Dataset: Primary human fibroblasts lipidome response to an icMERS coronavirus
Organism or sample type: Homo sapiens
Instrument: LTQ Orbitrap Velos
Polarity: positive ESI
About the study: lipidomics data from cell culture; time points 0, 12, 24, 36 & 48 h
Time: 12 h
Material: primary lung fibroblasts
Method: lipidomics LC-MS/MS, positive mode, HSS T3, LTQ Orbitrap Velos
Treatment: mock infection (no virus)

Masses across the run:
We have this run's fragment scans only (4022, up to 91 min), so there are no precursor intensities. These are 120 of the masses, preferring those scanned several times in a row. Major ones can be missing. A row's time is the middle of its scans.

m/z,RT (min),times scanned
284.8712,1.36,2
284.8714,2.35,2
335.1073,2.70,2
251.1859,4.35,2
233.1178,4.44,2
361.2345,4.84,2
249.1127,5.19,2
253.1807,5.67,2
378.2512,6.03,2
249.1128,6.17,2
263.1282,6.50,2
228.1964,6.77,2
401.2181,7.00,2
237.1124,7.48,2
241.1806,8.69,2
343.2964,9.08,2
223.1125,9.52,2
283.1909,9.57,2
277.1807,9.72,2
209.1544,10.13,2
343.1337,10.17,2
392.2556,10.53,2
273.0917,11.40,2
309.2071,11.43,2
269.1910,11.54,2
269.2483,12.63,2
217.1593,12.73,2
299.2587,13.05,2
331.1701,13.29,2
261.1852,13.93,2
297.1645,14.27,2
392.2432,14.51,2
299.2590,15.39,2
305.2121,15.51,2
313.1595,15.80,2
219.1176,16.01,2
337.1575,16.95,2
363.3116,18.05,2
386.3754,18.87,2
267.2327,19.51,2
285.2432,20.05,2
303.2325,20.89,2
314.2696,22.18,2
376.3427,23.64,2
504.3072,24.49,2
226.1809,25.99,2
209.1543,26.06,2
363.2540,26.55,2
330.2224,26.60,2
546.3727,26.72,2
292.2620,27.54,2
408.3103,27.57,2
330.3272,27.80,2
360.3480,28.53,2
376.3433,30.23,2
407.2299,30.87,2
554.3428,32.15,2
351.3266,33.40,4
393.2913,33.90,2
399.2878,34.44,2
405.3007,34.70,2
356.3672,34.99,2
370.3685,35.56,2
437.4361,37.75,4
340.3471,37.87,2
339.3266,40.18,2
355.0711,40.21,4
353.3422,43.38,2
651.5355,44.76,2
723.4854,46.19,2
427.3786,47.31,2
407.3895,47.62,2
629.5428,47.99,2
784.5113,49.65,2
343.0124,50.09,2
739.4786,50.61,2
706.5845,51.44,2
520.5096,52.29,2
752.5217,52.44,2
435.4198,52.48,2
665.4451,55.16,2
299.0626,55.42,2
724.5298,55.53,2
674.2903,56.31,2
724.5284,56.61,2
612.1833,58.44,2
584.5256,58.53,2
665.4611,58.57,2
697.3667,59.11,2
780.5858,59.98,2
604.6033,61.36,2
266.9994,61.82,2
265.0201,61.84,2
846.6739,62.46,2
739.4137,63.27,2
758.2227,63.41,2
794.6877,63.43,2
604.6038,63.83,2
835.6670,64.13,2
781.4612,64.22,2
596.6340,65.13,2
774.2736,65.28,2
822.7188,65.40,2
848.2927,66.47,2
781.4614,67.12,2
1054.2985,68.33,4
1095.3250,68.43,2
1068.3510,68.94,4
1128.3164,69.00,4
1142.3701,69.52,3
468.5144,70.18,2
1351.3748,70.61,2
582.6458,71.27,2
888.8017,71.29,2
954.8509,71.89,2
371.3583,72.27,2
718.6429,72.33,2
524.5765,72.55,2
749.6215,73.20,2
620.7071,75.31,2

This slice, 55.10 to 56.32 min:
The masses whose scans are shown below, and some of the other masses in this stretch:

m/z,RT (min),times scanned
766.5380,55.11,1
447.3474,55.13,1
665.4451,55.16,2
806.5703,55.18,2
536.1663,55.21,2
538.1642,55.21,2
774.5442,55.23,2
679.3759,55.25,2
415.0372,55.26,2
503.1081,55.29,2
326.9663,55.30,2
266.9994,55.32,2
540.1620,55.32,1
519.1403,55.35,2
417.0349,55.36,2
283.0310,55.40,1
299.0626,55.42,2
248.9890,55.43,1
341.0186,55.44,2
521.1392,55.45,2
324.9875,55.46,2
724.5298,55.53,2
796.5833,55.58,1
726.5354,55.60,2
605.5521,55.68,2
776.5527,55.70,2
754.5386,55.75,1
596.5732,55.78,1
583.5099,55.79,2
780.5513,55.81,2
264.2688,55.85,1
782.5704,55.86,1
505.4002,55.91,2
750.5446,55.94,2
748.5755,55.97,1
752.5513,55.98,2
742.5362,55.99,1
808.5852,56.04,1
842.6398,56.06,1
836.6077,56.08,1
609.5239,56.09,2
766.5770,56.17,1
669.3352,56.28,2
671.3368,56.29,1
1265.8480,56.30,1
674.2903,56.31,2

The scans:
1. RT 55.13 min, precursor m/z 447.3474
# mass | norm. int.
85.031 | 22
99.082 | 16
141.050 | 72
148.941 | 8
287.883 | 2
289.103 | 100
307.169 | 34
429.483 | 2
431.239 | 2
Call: Tentative composition C28H47O4+. Much of the strong signal is not assigned to this ion.

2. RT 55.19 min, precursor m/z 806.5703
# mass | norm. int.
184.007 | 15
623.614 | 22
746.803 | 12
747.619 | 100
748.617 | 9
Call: Tentative composition C46H81NO8P+. A better scan would help confirm this. Much of the strong signal is not assigned to this ion.

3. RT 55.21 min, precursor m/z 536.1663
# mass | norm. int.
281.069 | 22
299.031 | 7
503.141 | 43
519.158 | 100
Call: Reads as siloxane background ion. A better scan would help confirm this. Confidence 0.93.

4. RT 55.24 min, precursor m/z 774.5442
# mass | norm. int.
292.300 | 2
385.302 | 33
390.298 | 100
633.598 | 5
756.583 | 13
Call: Ion formula C45H77NO7P+; adduct and structure open. A better scan would help confirm this.

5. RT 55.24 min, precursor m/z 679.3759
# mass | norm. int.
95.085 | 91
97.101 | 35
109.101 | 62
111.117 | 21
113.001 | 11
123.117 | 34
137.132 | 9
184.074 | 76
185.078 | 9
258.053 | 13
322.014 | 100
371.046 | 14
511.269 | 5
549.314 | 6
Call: Low-mass fragments fit 137.132 C10H17+, 123.117 C9H15+, 111.117 C8H15+, 109.101 C8H13+, 97.101 C7H13+, 95.085 C7H11+.

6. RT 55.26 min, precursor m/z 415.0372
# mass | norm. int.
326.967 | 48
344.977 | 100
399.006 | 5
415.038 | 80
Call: Reads as inorganic or metal-containing ion. Confidence 0.80.

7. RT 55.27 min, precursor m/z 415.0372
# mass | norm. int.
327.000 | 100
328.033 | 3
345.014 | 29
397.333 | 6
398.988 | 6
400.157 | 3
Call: Reads as inorganic or metal-containing ion. A better scan would help confirm this. Confidence 0.78.

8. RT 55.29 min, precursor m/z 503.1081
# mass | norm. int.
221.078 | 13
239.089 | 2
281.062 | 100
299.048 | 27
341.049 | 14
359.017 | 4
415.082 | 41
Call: Reads as siloxane background ion. A better scan would help confirm this. Confidence 0.93.

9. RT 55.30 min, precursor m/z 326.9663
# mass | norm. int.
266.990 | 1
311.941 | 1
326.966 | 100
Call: Reads as inorganic or metal-containing ion. A better scan would help confirm this. Confidence 0.78.

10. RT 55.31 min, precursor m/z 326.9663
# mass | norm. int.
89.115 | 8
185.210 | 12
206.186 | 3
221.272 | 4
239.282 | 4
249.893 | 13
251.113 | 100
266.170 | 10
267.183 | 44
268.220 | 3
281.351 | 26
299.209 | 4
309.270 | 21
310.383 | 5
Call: Reads as inorganic or metal-containing ion. A better scan would help confirm this. Confidence 0.78.

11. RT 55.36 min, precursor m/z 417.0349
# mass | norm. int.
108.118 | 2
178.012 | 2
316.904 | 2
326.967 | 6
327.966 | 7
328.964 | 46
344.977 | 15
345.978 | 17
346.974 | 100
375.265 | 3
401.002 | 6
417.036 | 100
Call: Reads as inorganic or metal-containing ion. Confidence 0.80.

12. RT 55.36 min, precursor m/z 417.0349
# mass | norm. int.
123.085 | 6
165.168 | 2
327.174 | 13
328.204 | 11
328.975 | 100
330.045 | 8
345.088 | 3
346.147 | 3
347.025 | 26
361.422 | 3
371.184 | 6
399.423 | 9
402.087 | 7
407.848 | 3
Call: Reads as inorganic or metal-containing ion. A better scan would help confirm this. Confidence 0.78.

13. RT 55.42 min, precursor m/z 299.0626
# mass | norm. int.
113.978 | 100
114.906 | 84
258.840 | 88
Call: [M+H]+ of C12H15N2O3PS; probably Quinalphos, CCOP(=S)(OCC)Oc1cnc2ccccc2n1 or a near isomer.

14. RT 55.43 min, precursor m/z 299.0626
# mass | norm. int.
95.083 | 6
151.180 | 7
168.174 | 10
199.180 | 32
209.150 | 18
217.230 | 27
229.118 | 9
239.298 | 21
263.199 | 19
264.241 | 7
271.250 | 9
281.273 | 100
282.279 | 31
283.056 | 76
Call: Tentative composition C12H16N2O3PS+. A better scan would help confirm this. Much of the strong signal is not assigned to this ion.

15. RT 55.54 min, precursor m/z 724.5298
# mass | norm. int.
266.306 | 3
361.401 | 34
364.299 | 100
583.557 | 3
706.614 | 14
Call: Likely the lipid PE 36:3 (C41H76NO8P, [M+H-H2O]+). Confidence 0.72.

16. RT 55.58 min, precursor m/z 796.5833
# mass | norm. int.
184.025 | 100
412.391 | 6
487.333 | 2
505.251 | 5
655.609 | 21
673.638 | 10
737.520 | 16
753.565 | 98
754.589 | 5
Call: Tentative composition C45H83NO8P+.
Peak formulas, by exact mass:
  184.025 = C7H6NO5+
  753.565 = C43H80NO7P+•

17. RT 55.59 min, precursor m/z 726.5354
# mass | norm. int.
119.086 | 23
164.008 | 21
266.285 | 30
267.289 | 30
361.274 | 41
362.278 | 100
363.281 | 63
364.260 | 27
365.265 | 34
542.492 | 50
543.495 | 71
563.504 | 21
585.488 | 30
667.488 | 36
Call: Low-mass fragments fit 119.086 C9H11+.

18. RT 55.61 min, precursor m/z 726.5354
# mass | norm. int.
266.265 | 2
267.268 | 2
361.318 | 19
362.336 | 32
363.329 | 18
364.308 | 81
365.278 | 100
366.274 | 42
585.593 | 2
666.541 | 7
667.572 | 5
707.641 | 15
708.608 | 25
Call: Tentative composition C41H75NO7P+. The selected precursor is its M+2 isotope peak.

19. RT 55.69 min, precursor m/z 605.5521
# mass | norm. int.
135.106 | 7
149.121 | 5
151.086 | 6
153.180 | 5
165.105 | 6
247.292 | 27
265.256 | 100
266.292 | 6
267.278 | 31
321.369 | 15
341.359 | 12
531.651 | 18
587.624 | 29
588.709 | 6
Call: Tentative composition C39H73O4+. Much of the strong signal is not assigned to this ion.

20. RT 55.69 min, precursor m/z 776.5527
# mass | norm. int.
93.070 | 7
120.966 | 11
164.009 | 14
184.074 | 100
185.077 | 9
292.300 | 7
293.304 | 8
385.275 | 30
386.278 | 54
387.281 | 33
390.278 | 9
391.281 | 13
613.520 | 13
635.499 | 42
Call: Tentative composition C45H77NO7P+. The selected precursor is its M+2 isotope peak. Confidence 0.77.

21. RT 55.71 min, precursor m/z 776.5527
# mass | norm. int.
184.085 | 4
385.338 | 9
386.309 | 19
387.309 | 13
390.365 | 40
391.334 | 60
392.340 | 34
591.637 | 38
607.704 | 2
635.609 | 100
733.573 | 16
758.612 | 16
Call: Tentative composition C45H77NO7P+. The selected precursor is its M+2 isotope peak.

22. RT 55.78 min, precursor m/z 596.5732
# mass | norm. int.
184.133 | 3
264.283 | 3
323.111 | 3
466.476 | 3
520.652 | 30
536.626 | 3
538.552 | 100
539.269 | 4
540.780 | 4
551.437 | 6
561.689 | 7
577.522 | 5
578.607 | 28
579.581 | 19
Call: Reads as inorganic or metal-containing ion. Confidence 0.65.

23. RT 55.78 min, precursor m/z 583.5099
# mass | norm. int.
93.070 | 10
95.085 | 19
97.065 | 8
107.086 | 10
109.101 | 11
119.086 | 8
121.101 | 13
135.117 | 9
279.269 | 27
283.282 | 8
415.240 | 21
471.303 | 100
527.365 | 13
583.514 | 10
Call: Low-mass fragments fit 135.117 C10H15+, 121.101 C9H13+, 119.086 C9H11+, 109.101 C8H13+, 107.086 C8H11+, 95.085 C7H11+, 93.070 C7H9+.

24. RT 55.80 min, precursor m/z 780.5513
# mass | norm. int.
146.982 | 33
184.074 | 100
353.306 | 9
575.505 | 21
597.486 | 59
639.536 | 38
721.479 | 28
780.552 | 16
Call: Tentative composition C42H80NNaO8P+. Confidence 0.64. Likely class: Glycerophospholipids.
Peak formulas, by exact mass:
  146.982 = C2H5NaO4P+
  353.306 = C22H41O3+
  721.479 = C39H71NaO8P+ (C3H9N lost)
  780.552 = precursor

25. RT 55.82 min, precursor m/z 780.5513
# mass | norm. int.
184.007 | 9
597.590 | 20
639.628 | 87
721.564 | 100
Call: Ion formula C42H80NNaO8P+; adduct and structure open. A better scan would help confirm this.

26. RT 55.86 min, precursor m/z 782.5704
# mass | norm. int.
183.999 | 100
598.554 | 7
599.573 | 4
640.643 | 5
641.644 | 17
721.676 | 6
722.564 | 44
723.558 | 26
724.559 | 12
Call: Ion formula C44H81NO8P+; adduct and structure open. A better scan would help confirm this.

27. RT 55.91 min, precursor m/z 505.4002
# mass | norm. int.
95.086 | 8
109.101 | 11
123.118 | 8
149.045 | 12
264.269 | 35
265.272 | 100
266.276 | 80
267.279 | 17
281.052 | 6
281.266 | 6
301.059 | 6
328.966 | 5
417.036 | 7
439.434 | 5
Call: Low-mass fragments fit 123.118 C9H15+, 109.101 C8H13+, 95.086 C7H11+.

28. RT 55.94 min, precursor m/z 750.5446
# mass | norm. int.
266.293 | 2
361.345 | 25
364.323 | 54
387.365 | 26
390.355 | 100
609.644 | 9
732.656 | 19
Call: Ion formula C43H77NO7P+; adduct and structure open. A better scan would help confirm this.

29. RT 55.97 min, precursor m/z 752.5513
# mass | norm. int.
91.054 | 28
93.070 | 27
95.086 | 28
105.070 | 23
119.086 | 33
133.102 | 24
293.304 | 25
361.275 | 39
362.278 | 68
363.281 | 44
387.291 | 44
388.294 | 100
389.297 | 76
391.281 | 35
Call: Tentative composition C43H77NO7P+. Confidence 0.87. Likely class: Glycerophospholipids. The selected precursor is its M+2 isotope peak.

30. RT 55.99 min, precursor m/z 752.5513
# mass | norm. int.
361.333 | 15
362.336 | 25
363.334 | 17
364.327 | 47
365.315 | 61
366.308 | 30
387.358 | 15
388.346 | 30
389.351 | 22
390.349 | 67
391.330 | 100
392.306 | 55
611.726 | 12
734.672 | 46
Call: Tentative composition C43H77NO7P+. The selected precursor is its M+2 isotope peak.

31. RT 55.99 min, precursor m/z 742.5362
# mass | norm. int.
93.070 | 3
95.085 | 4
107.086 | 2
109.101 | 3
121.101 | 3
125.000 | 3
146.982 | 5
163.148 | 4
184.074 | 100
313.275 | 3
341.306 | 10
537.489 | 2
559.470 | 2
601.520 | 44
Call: Tentative composition C41H77NO8P+. Confidence 0.82. Likely class: Glycerophospholipids.
Peak formulas, by exact mass:
  95.085 = C7H11+
  184.074 = C5H15NO4P+
  341.306 = C21H41O3+
  601.520 = C39H69O4+

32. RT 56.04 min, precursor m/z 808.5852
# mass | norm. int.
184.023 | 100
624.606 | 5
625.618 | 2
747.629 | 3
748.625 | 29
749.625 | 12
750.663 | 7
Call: Tentative composition C46H83NO8P+. Confidence 0.51.
Peak formulas, by exact mass:
  184.023 = C7H6NO5+

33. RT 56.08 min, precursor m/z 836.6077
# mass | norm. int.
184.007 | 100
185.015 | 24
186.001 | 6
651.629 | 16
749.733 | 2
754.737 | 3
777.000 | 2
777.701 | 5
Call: Tentative composition C48H85NO8P+. The selected precursor is its M+2 isotope peak. Confidence 0.59.

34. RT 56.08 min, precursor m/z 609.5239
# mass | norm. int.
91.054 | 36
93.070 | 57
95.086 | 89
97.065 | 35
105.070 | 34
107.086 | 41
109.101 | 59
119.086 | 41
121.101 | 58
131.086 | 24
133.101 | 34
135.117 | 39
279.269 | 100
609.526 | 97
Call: Formula candidates: C41H69O3+, score 0.82; C36H69N2O5+, score 0.16. If right, neutral C41H68O3, [M+H]+. Under C41H69O3+: assigned ions: 279.269 C19H35O+, 135.117 C10H15+, 133.101 C10H13+, 131.086 C10H11+, 121.101 C9H13+, 119.086 C9H11+, 109.101 C8H13+, 107.086 C8H11+, 105.070 C8H9+, 97.065 C6H9O+, 95.086 C7H11+, 93.070 C7H9+, 91.054 C7H7+.

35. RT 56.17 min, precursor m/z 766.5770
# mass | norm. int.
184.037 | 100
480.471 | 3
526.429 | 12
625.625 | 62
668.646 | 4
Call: Tentative composition C44H81NO7P+. A better scan would help confirm this. Confidence 0.71.
Peak formulas, by exact mass:
  184.037 = C4H11NO5P+
  526.429 = C34H56NO3+

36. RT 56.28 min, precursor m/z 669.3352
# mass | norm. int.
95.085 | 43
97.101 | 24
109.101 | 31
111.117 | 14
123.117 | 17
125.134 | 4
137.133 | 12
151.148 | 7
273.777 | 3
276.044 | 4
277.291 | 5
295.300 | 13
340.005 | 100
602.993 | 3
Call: Low-mass fragments fit 151.148 C11H19+, 137.133 C10H17+, 123.117 C9H15+, 111.117 C8H15+, 109.101 C8H13+, 97.101 C7H13+, 95.085 C7H11+.

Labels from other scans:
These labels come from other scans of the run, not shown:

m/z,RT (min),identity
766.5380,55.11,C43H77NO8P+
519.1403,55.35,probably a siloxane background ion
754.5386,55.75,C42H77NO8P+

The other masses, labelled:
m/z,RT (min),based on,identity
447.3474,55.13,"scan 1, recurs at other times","tentatively C28H47O4+ (the spectrum may be mixed) (perhaps background, or a peak's tail)"
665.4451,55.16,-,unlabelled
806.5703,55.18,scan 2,tentatively C46H81NO8P+ (the spectrum may be mixed)
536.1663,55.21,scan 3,probably a siloxane background ion
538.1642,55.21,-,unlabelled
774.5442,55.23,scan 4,probably C45H77NO7P+
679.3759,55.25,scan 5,unlabelled
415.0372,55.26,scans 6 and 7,probably an inorganic or metal-containing ion
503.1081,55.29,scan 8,probably a siloxane background ion
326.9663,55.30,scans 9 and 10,probably an inorganic or metal-containing ion
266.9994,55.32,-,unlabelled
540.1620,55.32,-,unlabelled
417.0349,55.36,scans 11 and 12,probably an inorganic or metal-containing ion
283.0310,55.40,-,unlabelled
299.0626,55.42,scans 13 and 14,"likely Quinalphos or an isomer, C12H15N2O3PS [M+H]+"
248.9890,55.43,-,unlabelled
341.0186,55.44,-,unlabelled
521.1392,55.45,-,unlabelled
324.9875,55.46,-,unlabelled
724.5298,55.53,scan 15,"likely PE 36:3, C41H76NO8P [M+H-H2O]+"
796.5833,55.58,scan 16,tentatively C45H83NO8P+
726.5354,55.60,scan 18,perhaps an isotope peak of C41H75NO7P+
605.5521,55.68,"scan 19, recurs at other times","tentatively C39H73O4+ (the spectrum may be mixed) (perhaps background, or a peak's tail)"
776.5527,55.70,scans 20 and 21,perhaps an isotope peak of C45H77NO7P+
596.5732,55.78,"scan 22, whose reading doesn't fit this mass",unlabelled
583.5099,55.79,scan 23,unlabelled
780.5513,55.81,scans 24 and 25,tentatively C42H80NNaO8P+
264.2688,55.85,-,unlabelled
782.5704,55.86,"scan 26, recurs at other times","probably C44H81NO8P+ (perhaps background, or a peak's tail)"
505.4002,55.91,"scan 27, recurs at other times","unlabelled (perhaps background, or a peak's tail)"
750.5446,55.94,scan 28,probably C43H77NO7P+
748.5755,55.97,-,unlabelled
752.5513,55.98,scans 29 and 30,perhaps an isotope peak of C43H77NO7P+
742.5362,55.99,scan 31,tentatively C41H77NO8P+
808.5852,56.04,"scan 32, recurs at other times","tentatively C46H83NO8P+ (perhaps background, or a peak's tail)"
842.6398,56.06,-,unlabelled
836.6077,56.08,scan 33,perhaps an isotope peak of C48H85NO8P+
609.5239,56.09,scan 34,unlabelled
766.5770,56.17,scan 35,tentatively C44H81NO7P+
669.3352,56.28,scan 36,unlabelled
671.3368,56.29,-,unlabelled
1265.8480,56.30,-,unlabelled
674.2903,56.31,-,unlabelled